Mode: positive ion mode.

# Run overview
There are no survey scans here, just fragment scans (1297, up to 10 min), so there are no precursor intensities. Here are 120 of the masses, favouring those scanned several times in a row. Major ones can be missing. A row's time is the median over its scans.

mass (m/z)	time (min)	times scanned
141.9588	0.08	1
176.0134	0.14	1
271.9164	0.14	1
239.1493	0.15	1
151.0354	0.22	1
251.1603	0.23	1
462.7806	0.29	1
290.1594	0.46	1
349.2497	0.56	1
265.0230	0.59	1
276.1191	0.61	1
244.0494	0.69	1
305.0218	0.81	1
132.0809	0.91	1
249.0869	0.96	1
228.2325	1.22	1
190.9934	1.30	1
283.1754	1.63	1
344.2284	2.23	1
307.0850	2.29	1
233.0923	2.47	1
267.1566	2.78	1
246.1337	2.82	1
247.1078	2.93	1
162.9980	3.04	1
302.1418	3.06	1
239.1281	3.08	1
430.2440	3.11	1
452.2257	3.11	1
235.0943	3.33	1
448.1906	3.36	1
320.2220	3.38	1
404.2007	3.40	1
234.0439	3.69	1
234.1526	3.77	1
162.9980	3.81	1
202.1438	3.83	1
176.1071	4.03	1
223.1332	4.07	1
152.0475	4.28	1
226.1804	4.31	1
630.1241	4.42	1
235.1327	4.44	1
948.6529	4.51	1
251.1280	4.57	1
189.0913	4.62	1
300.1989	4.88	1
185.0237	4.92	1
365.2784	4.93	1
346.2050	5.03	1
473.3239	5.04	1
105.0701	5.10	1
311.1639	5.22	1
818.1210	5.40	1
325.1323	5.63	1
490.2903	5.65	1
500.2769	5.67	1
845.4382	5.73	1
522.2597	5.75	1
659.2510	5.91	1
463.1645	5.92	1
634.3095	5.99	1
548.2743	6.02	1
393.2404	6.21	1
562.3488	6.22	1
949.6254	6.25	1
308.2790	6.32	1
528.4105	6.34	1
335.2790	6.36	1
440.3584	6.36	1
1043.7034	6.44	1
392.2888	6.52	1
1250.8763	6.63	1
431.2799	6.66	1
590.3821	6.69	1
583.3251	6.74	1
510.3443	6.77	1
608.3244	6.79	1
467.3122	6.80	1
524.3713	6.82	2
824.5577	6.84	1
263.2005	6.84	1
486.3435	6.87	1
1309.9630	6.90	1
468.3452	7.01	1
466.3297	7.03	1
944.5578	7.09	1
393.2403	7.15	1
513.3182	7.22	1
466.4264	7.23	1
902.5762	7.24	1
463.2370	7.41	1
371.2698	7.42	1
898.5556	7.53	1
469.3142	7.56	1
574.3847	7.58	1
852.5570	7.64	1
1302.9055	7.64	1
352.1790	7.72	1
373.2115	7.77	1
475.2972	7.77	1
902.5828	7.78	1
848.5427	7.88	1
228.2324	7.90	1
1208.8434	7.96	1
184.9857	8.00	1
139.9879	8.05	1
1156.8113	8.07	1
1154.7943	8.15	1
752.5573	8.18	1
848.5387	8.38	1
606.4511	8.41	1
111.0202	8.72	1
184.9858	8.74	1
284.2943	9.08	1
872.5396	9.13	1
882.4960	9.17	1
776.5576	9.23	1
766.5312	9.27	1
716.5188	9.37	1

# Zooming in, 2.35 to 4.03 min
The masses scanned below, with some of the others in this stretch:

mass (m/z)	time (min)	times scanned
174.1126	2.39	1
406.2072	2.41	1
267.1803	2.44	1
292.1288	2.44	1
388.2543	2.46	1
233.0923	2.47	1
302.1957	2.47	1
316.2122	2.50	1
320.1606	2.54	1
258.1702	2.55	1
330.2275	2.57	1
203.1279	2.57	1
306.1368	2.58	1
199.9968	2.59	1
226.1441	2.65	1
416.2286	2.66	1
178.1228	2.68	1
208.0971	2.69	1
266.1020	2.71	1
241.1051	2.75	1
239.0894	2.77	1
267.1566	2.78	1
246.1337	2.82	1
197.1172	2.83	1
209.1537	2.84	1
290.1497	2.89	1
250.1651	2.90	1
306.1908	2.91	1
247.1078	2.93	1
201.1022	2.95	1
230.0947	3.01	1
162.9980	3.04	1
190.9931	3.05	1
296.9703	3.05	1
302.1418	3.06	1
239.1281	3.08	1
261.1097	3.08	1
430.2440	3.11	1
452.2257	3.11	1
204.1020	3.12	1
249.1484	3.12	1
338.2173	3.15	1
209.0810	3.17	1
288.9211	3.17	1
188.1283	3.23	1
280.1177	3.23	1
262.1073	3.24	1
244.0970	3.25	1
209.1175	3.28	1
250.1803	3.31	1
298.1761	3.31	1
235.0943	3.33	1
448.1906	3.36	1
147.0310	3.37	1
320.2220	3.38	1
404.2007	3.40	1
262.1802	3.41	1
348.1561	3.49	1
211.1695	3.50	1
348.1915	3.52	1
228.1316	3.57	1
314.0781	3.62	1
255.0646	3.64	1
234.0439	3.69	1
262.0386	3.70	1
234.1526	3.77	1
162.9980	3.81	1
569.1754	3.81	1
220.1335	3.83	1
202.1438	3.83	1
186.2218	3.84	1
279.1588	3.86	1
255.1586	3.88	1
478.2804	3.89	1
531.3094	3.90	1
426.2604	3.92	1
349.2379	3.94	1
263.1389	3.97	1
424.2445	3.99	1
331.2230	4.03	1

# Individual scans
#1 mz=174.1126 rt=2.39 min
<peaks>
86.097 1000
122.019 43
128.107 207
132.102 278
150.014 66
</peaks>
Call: C8H16NO3+; most likely C8H15NO3 as [M+H]+. No structure assigned.
Chance of each structure for C8H15NO3 [M+H]+: N-acetyl-l-leucine, CC(=O)NC(CC(C)C)C(=O)O: 0.19; N-Acetyl-allo-isoleucine, CCC(C)C(NC(C)=O)C(=O)O: 0.12; N-acetyl-d-norleucine, CCCCC(NC(C)=O)C(=O)O: 0.10; none of these: 0.59
Annotated peaks: 132.102 C6H14NO2+ (loss of C2H2O); 128.107 C7H14NO+ (loss of CH2O2); 86.097 C5H12N+ (loss of C3H4O3)

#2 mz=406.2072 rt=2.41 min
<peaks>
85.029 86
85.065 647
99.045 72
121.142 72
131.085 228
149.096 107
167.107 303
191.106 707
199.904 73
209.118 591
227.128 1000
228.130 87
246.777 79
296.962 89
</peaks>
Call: [M+NH4]+, C18H28O9, O=C(O)CC1CCC(=O)C1CC=CCCOC1OC(CO)C(O)C(O)C1O, 12:4+3O fatty acyl hexoside [level 2] Isomers are not excluded.
Annotated peaks: 227.128 C12H19O4+; 209.118 C12H17O3+; 191.106 C12H15O2+; 167.107 C10H15O2+; 149.096 C10H13O+; 131.085 C10H11+; 85.065 C5H9O+; 85.029 C4H5O2+

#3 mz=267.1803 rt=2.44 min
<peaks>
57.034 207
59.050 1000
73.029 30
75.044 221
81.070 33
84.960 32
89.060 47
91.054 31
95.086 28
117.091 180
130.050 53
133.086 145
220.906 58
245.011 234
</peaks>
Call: C12H27O6+; most likely C12H26O6 as [M+H]+. No structure assigned.
Chance of each structure for C12H26O6 [M+H]+: 3-[2-[2-(2-hydroxypropoxy)propoxy]propoxy]propane-1,2-diol, CC(O)COC(C)COC(C)COCC(O)CO: 0.16; CC(CO)OCC(C)OCC(C)OCC(O)CO: 0.12; OCCCOCCCOCCCOCC(O)CO (in silico): 0.07; CC(O)COC(CO)COC(C)COC(C)CO (in silico): 0.03; none of these: 0.62
Annotated peaks: 133.086 C6H13O3+; 117.091 C6H13O2+; 89.060 C4H9O2+; 75.044 C3H7O2+; 59.050 C3H7O+; 57.034 C3H5O+

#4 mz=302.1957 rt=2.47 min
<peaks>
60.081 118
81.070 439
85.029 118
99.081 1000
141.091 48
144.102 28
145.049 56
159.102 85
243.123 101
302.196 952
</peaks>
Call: C15H28NO5+; most likely C15H27NO5 as [M+H]+. No structure assigned.
Chance of each structure for C15H27NO5 [M+H]+: CC1CCCC(CC(=O)OC(CC(=O)[O-])C[N+](C)(C)C)O1 (in silico): 0.12; CCC1CCC(CC(=O)OC(CC(=O)[O-])C[N+](C)(C)C)O1 (in silico): 0.03; none of these: 0.85
Annotated peaks: 302.196 C15H28NO5+ (precursor); 243.123 C12H19O5+ (loss of C3H9N); 159.102 C8H15O3+; 145.049 C6H9O4+; 141.091 C8H13O2+; 99.081 C6H11O+; 85.029 C4H5O2+; 81.070 C6H9+; 60.081 C3H10N+

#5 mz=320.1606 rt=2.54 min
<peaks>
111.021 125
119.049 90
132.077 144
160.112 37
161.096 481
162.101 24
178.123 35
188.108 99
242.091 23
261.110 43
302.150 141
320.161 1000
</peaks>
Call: Formula only (level 4): C16H21N3O4, [M+H]+.
Annotated peaks: 320.161 C16H22N3O4+ (precursor); 302.150 C16H20N3O3+ (loss of H2O); 188.108 C12H14NO+; 178.123 C11H16NO+; 161.096 C11H13O+; 160.112 C11H14N+; 132.077 C4H10N3O2+; 119.049 C8H7O+

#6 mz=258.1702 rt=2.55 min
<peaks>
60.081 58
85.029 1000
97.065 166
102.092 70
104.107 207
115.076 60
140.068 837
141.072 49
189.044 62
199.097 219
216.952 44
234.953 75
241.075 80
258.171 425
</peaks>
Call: [M+H]+ of CAR 6:1, C13H23NO4 (rule-based lipid annotation).
Annotated peaks: 258.171 C13H24NO4+ (precursor); 199.097 C10H15O4+ (loss of C3H9N); 115.076 C6H11O2+; 104.107 C5H14NO+; 102.092 C5H12NO+; 97.065 C6H9O+; 85.029 C4H5O2+; 60.081 C3H10N+

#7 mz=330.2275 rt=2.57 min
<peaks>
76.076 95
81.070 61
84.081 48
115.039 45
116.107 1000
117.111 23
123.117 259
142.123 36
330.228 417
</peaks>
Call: C17H32NO5+; most likely C17H31NO5 as [M+H]+. No structure assigned.
Chance of each structure for C17H31NO5 [M+H]+: COCCN1C(C)(C)CC(OC(=O)CCCC(=O)O)CC1(C)C (in silico): 0.09; COCCN1C(C)(C)CC(OC(=O)CCC(=O)OC)CC1(C)C (in silico): 0.06; none of these: 0.85
Annotated peaks: 330.228 C17H32NO5+ (precursor); 123.117 C9H15+; 116.107 C6H14NO+; 115.039 C5H7O3+; 84.081 C5H10N+; 81.070 C6H9+; 76.076 C3H10NO+

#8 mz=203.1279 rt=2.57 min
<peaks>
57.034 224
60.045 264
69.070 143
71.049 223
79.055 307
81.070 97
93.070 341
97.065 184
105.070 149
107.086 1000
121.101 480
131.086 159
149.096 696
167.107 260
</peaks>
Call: C10H19O4+; most likely C10H18O4 as [M+H]+. No structure assigned.
Annotated peaks: 167.107 C10H15O2+ (loss of 2 H2O); 149.096 C10H13O+ (loss of 3 H2O); 131.086 C10H11+; 121.101 C9H13+; 107.086 C8H11+; 105.070 C8H9+; 97.065 C6H9O+; 93.070 C7H9+; 81.070 C6H9+; 79.055 C6H7+; 71.049 C4H7O+; 69.070 C5H9+; 57.034 C3H5O+

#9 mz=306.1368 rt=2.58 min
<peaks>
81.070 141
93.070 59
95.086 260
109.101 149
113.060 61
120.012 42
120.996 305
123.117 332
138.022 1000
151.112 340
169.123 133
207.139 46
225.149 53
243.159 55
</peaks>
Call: The ion is C13H24NO5S+.
Annotated peaks: 243.159 C13H23O4+ (loss of HNOS); 225.149 C13H21O3+ (loss of H3NO2S); 207.139 C13H19O2+; 169.123 C10H17O2+; 151.112 C10H15O+; 138.022 C3H8NO3S+; 123.117 C9H15+; 120.996 C3H5O3S+; 120.012 C3H6NO2S+; 113.060 C6H9O2+; 109.101 C8H13+; 95.086 C7H11+; 93.070 C7H9+; 81.070 C6H9+

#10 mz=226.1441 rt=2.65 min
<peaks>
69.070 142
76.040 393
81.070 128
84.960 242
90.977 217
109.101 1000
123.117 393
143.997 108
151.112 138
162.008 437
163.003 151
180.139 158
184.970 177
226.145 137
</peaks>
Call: The ion is C12H20NO3+. Likely class: Carboxylic acids and derivatives.
Annotated peaks: 226.145 C12H20NO3+ (precursor); 180.139 C11H18NO+ (loss of CH2O2); 151.112 C10H15O+ (loss of C2H5NO2); 123.117 C9H15+; 109.101 C8H13+; 81.070 C6H9+; 76.040 C2H6NO2+; 69.070 C5H9+

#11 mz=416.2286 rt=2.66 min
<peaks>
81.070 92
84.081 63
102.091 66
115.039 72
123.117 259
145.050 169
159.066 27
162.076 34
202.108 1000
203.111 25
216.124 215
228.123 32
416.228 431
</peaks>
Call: The ion is C20H34NO8+.
Annotated peaks: 416.228 C20H34NO8+ (precursor); 216.124 C10H18NO4+; 202.108 C9H16NO4+; 145.050 C6H9O4+; 123.117 C9H15+; 115.039 C5H7O3+; 102.091 C5H12NO+; 84.081 C5H10N+; 81.070 C6H9+

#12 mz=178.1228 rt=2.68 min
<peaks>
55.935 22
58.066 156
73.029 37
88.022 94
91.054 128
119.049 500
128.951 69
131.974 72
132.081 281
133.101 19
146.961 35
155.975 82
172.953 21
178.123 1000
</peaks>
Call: The ion is C11H16NO+.
Chance of each structure for C11H16NO [M]+: trimethyl(phenacyl)azanium, C[N+](C)(C)CC(=O)c1ccccc1: 0.23; (2-formylphenyl)methyl-trimethylazanium, C[N+](C)(C)Cc1ccccc1C=O: 0.23; none of these: 0.54
Annotated peaks: 178.123 C11H16NO+ (precursor); 132.081 C9H10N+ (loss of C2H6O); 119.049 C8H7O+ (loss of C3H9N); 91.054 C7H7+ (loss of C4H9NO); 58.066 C3H8N+

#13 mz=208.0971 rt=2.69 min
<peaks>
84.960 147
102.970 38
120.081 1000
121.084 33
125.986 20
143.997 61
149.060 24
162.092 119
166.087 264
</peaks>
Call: N-acetylphenylalanine, C11H13NO3, [M+H]+, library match (level 2). SMILES CC(=O)NC(Cc1ccccc1)C(=O)O.
Annotated peaks: 166.087 C9H12NO2+ (loss of C2H2O); 162.092 C10H12NO+ (loss of CH2O2); 149.060 C9H9O2+ (loss of C2H5NO); 120.081 C8H10N+ phenylalanine immonium

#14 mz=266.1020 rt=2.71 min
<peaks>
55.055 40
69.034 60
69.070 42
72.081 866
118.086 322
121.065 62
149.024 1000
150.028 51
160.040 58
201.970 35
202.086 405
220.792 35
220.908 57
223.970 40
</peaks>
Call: C13H16NO5+; most likely C13H15NO5 as [M+H]+. No structure assigned.
Chance of each structure for C13H15NO5 [M+H]+: 2-(1-carboxybutylcarbamoyl)benzoic acid, CCCC(NC(=O)c1ccccc1C(=O)O)C(=O)O: 0.18; 2-[(1-carboxy-2-methylpropyl)carbamoyl]benzoic acid, CC(C)C(NC(=O)c1ccccc1C(=O)O)C(=O)O: 0.10; none of these: 0.72
Annotated peaks: 202.086 C12H12NO2+ (loss of CH2O2 + H2O); 160.040 C9H6NO2+; 149.024 C8H5O3+; 121.065 C8H9O+; 118.086 C5H12NO2+; 72.081 C4H10N+; 69.070 C5H9+; 69.034 C4H5O+; 55.055 C4H7+

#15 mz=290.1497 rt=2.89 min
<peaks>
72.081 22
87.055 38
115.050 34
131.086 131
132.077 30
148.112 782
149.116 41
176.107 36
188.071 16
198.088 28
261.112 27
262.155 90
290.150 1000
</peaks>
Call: Level 4: C15H20N3O3+.
Annotated peaks: 290.150 C15H20N3O3+ (precursor); 262.155 C14H20N3O2+ (loss of CO); 176.107 C11H14NO+; 148.112 C10H14N+; 131.086 C10H11+; 115.050 C4H7N2O2+; 87.055 C3H7N2O+

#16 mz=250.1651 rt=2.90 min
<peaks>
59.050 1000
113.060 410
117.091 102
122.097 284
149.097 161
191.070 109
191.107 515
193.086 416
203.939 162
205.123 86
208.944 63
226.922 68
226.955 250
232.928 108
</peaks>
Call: The ion is C11H24NO5+.
Annotated peaks: 149.097 C10H13O+; 117.091 C6H13O2+; 113.060 C6H9O2+; 59.050 C3H7O+

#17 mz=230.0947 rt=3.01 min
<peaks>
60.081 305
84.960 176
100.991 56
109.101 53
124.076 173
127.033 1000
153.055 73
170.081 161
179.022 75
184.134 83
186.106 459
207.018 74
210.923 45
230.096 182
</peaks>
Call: The ion is C9H16N3O2S+. Likely class: Carboxylic acids and derivatives.
Annotated peaks: 230.096 C9H16N3O2S+ (precursor); 186.106 C8H16N3S+ (loss of CO2); 127.033 C5H7N2S+; 124.076 C7H10NO+; 109.101 C8H13+; 60.081 C3H10N+

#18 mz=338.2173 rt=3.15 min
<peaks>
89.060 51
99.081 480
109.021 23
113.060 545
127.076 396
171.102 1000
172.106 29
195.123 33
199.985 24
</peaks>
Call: C15H32NO7+; most likely C15H28O7 as [M+NH4]+. No structure assigned.
Chance of each structure for C15H28O7 [M+NH4]+: CC(=O)CCCCC(=O)OCCOCCOCCOCCO (in silico): 0.14; CC(=O)CCC(C)C(=O)OCCOCCOCCOCCO (in silico): 0.10; none of these: 0.76
Annotated peaks: 171.102 C9H15O3+; 127.076 C7H11O2+; 113.060 C6H9O2+; 99.081 C6H11O+; 89.060 C4H9O2+

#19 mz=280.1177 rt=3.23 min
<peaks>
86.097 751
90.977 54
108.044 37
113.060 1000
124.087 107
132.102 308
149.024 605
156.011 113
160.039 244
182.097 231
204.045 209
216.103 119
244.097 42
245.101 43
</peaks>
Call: [M+H]+ of C14H17NO5; a weak lead is 2-[[(1S)-1-carboxy-3-methylbutyl]carbamoyl]benzoic acid, CC(C)CC(NC(=O)c1ccccc1C(=O)O)C(=O)O or something close to it.
Annotated peaks: 244.097 C14H14NO3+ (loss of 2 H2O); 216.103 C13H14NO2+ (loss of CH2O2 + H2O); 182.097 C13H12N+; 160.039 C9H6NO2+; 149.024 C8H5O3+; 132.102 C6H14NO2+; 113.060 C6H9O2+; 86.097 C5H12N+

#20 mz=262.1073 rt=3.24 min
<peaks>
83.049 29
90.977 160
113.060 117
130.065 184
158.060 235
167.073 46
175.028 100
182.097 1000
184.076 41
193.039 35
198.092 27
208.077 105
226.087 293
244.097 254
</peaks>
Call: C14H16NO4+; most likely C14H15NO4 as [M+H]+. No structure assigned.
Annotated peaks: 244.097 C14H14NO3+ (loss of H2O); 226.087 C14H12NO2+ (loss of 2 H2O); 208.077 C14H10NO+ (loss of 3 H2O); 184.076 C12H10NO+ (loss of C2H6O3); 182.097 C13H12N+ (loss of CH4O4); 158.060 C10H8NO+; 130.065 C9H8N+; 113.060 C6H9O2+

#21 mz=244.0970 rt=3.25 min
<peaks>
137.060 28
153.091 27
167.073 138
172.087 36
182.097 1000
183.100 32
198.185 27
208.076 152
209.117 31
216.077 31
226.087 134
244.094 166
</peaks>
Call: Elutes with scan 19, and the two masses fit one molecule, C14H17NO5, as [M+H]+ there and [M+H-2H2O]+ here. That would make the ion C14H14NO3+.
Annotated peaks: 226.087 C14H12NO2+ (loss of H2O); 208.076 C14H10NO+ (loss of 2 H2O); 182.097 C13H12N+ (loss of CH2O3); 167.073 C12H9N+•

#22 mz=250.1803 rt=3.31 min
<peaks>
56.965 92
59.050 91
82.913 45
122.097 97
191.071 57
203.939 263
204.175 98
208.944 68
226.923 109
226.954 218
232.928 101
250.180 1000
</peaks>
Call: Ion formula probably C15H24NO2+.

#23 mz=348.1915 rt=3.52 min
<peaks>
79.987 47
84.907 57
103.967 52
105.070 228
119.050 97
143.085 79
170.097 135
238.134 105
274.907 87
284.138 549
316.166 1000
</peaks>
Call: C18H26N3O4+; most likely C18H25N3O4 as [M+H]+. No structure assigned.
Annotated peaks: 316.166 C17H22N3O3+ (loss of CH4O); 238.134 C15H16N3+; 170.097 C12H12N+; 143.085 C11H11+; 119.050 C8H7O+; 105.070 C8H9+

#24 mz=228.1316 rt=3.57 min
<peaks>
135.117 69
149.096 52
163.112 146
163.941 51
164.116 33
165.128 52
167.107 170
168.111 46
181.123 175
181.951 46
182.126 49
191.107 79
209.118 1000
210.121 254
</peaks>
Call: C12H19O4+; most likely C12H18O4 as [M+H]+. No structure assigned. What was isolated is the M+1 isotope of that ion.

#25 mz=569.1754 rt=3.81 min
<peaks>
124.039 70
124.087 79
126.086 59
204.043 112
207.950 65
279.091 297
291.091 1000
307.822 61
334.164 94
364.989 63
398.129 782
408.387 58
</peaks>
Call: C25H29N8O4S2+; most likely C25H28N8O4S2 as [M+H]+. No structure assigned.
Chance of each structure for C25H28N8O4S2 [M+H]+: Cc1cc(C)nc(NS(=O)(=O)c2ccc(NCNc3ccc(S(=O)(=O)Nc4nc(C)cc(C)n4)cc3)cc2)n1 (in silico): 0.19; Cc1cc(NS(=O)(=O)c2ccc(NCNc3ccc(S(=O)(=O)Nc4cc(C)nc(C)n4)cc3)cc2)nc(C)n1 (in silico): 0.03; none of these: 0.78
Annotated peaks: 398.129 C19H20N5O3S+; 279.091 C12H15N4O2S+; 124.087 C6H10N3+; 124.039 C6H6NO2+

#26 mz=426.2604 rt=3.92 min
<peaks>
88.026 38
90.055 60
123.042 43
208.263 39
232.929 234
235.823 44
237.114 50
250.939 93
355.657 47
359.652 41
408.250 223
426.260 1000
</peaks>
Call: Mass differences fit H2O to 408.250. By mass alone: 90.055 C3H8NO2+.

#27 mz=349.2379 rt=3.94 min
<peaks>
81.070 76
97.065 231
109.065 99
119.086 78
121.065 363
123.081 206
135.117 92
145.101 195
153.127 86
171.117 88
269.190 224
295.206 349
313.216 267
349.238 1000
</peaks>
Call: C21H33O4+; most likely C21H32O4 as [M+H]+. No structure assigned.
Chance of each structure for C21H32O4 [M+H]+: 20beta-dihydrocorticosterone, CC12CCC(=O)C=C1CCC1C2C(O)CC2(C)C(C(O)CO)CCC12: 0.52; CC12CCC3C(CCC4=CC(=O)CC(O)C43C)C1CCC2C(O)CO: 0.05; none of these: 0.43
Annotated peaks: 349.238 C21H33O4+ (precursor); 313.216 C21H29O2+ (loss of 2 H2O); 295.206 C21H27O+ (loss of 3 H2O); 269.190 C19H25O+; 171.117 C13H15+; 153.127 C10H17O+; 145.101 C11H13+; 135.117 C10H15+; 123.081 C8H11O+; 121.065 C8H9O+; 119.086 C9H11+; 109.065 C7H9O+; 97.065 C6H9O+; 81.070 C6H9+

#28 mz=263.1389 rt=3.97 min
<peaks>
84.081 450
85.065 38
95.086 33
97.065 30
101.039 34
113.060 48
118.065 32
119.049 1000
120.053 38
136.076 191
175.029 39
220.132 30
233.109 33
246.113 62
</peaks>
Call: Precursor ion composition C14H19N2O3+; no structure assigned.
Annotated peaks: 246.113 C14H16NO3+ (loss of NH3); 136.076 C8H10NO+; 119.049 C8H7O+; 113.060 C6H9O2+; 84.081 C5H10N+

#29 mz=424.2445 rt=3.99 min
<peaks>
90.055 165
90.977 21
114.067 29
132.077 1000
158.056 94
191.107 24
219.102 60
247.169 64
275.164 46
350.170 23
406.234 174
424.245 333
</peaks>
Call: Ion formula probably C21H34N3O6+.
Annotated peaks: 424.245 C21H34N3O6+ (precursor); 406.234 C21H32N3O5+ (loss of H2O); 275.164 C17H23O3+; 247.169 C16H23O2+; 219.102 C13H15O3+; 158.056 C5H8N3O3+; 132.077 C4H10N3O2+; 90.055 C3H8NO2+

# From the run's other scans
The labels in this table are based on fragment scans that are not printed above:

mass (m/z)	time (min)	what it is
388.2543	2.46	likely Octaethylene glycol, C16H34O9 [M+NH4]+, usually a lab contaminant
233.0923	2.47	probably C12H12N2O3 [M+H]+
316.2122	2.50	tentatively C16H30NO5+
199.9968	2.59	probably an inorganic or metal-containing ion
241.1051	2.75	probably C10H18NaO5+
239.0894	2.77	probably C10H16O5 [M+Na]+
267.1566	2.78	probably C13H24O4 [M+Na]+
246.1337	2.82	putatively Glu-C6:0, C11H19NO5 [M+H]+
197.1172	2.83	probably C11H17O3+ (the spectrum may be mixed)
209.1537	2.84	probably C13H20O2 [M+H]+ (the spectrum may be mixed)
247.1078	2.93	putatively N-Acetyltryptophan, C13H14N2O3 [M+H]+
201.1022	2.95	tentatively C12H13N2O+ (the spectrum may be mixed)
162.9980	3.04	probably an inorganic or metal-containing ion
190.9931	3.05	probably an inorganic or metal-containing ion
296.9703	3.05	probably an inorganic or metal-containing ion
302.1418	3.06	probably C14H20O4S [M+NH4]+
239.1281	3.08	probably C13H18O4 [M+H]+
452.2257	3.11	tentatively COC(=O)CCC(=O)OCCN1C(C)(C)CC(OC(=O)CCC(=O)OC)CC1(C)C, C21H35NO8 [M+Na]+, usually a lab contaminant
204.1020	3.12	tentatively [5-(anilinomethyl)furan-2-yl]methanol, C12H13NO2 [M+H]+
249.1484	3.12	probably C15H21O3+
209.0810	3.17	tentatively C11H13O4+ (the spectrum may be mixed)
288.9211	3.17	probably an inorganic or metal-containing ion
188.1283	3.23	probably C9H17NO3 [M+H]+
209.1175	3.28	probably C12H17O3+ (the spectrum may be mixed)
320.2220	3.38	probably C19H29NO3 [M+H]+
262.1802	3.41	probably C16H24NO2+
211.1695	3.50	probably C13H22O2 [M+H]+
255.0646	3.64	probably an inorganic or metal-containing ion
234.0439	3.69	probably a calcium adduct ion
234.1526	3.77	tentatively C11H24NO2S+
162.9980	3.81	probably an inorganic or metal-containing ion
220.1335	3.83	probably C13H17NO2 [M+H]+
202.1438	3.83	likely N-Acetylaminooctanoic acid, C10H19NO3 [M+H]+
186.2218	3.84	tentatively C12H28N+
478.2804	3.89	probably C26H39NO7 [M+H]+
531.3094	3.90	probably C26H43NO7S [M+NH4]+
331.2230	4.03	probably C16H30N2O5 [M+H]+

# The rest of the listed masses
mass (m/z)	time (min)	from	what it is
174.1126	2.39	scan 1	probably C8H15NO3 [M+H]+
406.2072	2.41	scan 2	putatively 12:4+3O fatty acyl hexoside or an isomer, C18H28O9 [M+NH4]+
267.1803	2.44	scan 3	probably C12H26O6 [M+H]+
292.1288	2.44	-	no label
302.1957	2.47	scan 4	probably C15H27NO5 [M+H]+
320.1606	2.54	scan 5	probably C16H21N3O4 [M+H]+
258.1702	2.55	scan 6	CAR 6:1, C13H23NO4 [M+H]+
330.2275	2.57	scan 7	probably C17H31NO5 [M+H]+
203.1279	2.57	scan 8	probably C10H18O4 [M+H]+
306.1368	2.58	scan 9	C13H24NO5S+
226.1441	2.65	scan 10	C12H20NO3+
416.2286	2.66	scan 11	C20H34NO8+
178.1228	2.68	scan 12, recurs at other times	C11H16NO+ (perhaps background, or a peak's tail)
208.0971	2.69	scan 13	putatively N-acetylphenylalanine, C11H13NO3 [M+H]+
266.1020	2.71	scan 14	probably C13H15NO5 [M+H]+
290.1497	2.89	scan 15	C15H20N3O3+
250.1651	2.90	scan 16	C11H24NO5+
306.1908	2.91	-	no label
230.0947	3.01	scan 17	C9H16N3O2S+
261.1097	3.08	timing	probably [M+Na]+ of the molecule that gives 239.1281 (C13H18O4)
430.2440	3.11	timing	probably [M+H]+ of the molecule that gives 452.2257 (C21H35NO8), usually a lab contaminant
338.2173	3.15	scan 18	probably C15H28O7 [M+NH4]+
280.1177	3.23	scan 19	tentatively 2-[[(1S)-1-carboxy-3-methylbutyl]carbamoyl]benzoic acid or an isomer, C14H17NO5 [M+H]+
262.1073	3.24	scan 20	probably C14H15NO4 [M+H]+
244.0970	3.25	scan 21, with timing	probably [M+H-2H2O]+ of the molecule that gives 280.1177 (C14H17NO5)
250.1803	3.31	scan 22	tentatively C15H24NO2+
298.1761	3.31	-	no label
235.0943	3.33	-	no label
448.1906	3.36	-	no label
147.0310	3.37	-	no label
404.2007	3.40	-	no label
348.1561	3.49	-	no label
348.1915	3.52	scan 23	probably C18H25N3O4 [M+H]+
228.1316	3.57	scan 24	perhaps an isotope peak of C12H19O4+
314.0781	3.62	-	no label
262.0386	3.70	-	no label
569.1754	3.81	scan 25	probably C25H28N8O4S2 [M+H]+
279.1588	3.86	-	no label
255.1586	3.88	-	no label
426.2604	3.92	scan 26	no label
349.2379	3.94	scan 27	probably C21H32O4 [M+H]+
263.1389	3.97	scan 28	C14H19N2O3+
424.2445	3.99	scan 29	tentatively C21H34N3O6+

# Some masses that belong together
- At 3.08 min, 2 masses probably come from one molecule, C13H18O4: 239.1281 [M+H]+ and 261.1097 [M+Na]+.
- At 3.11 min, 2 masses probably come from one molecule, tentatively COC(=O)CCC(=O)OCCN1C(C)(C)CC(OC(=O)CCC(=O)OC)CC1(C)C (C21H35NO8), usually a lab contaminant: 452.2257 [M+Na]+ and 430.2440 [M+H]+.
- At 3.23 min, 2 masses probably come from one molecule, tentatively 2-[[(1S)-1-carboxy-3-methylbutyl]carbamoyl]benzoic acid or an isomer (C14H17NO5): 280.1177 [M+H]+ and 244.0970 [M+H-2H2O]+.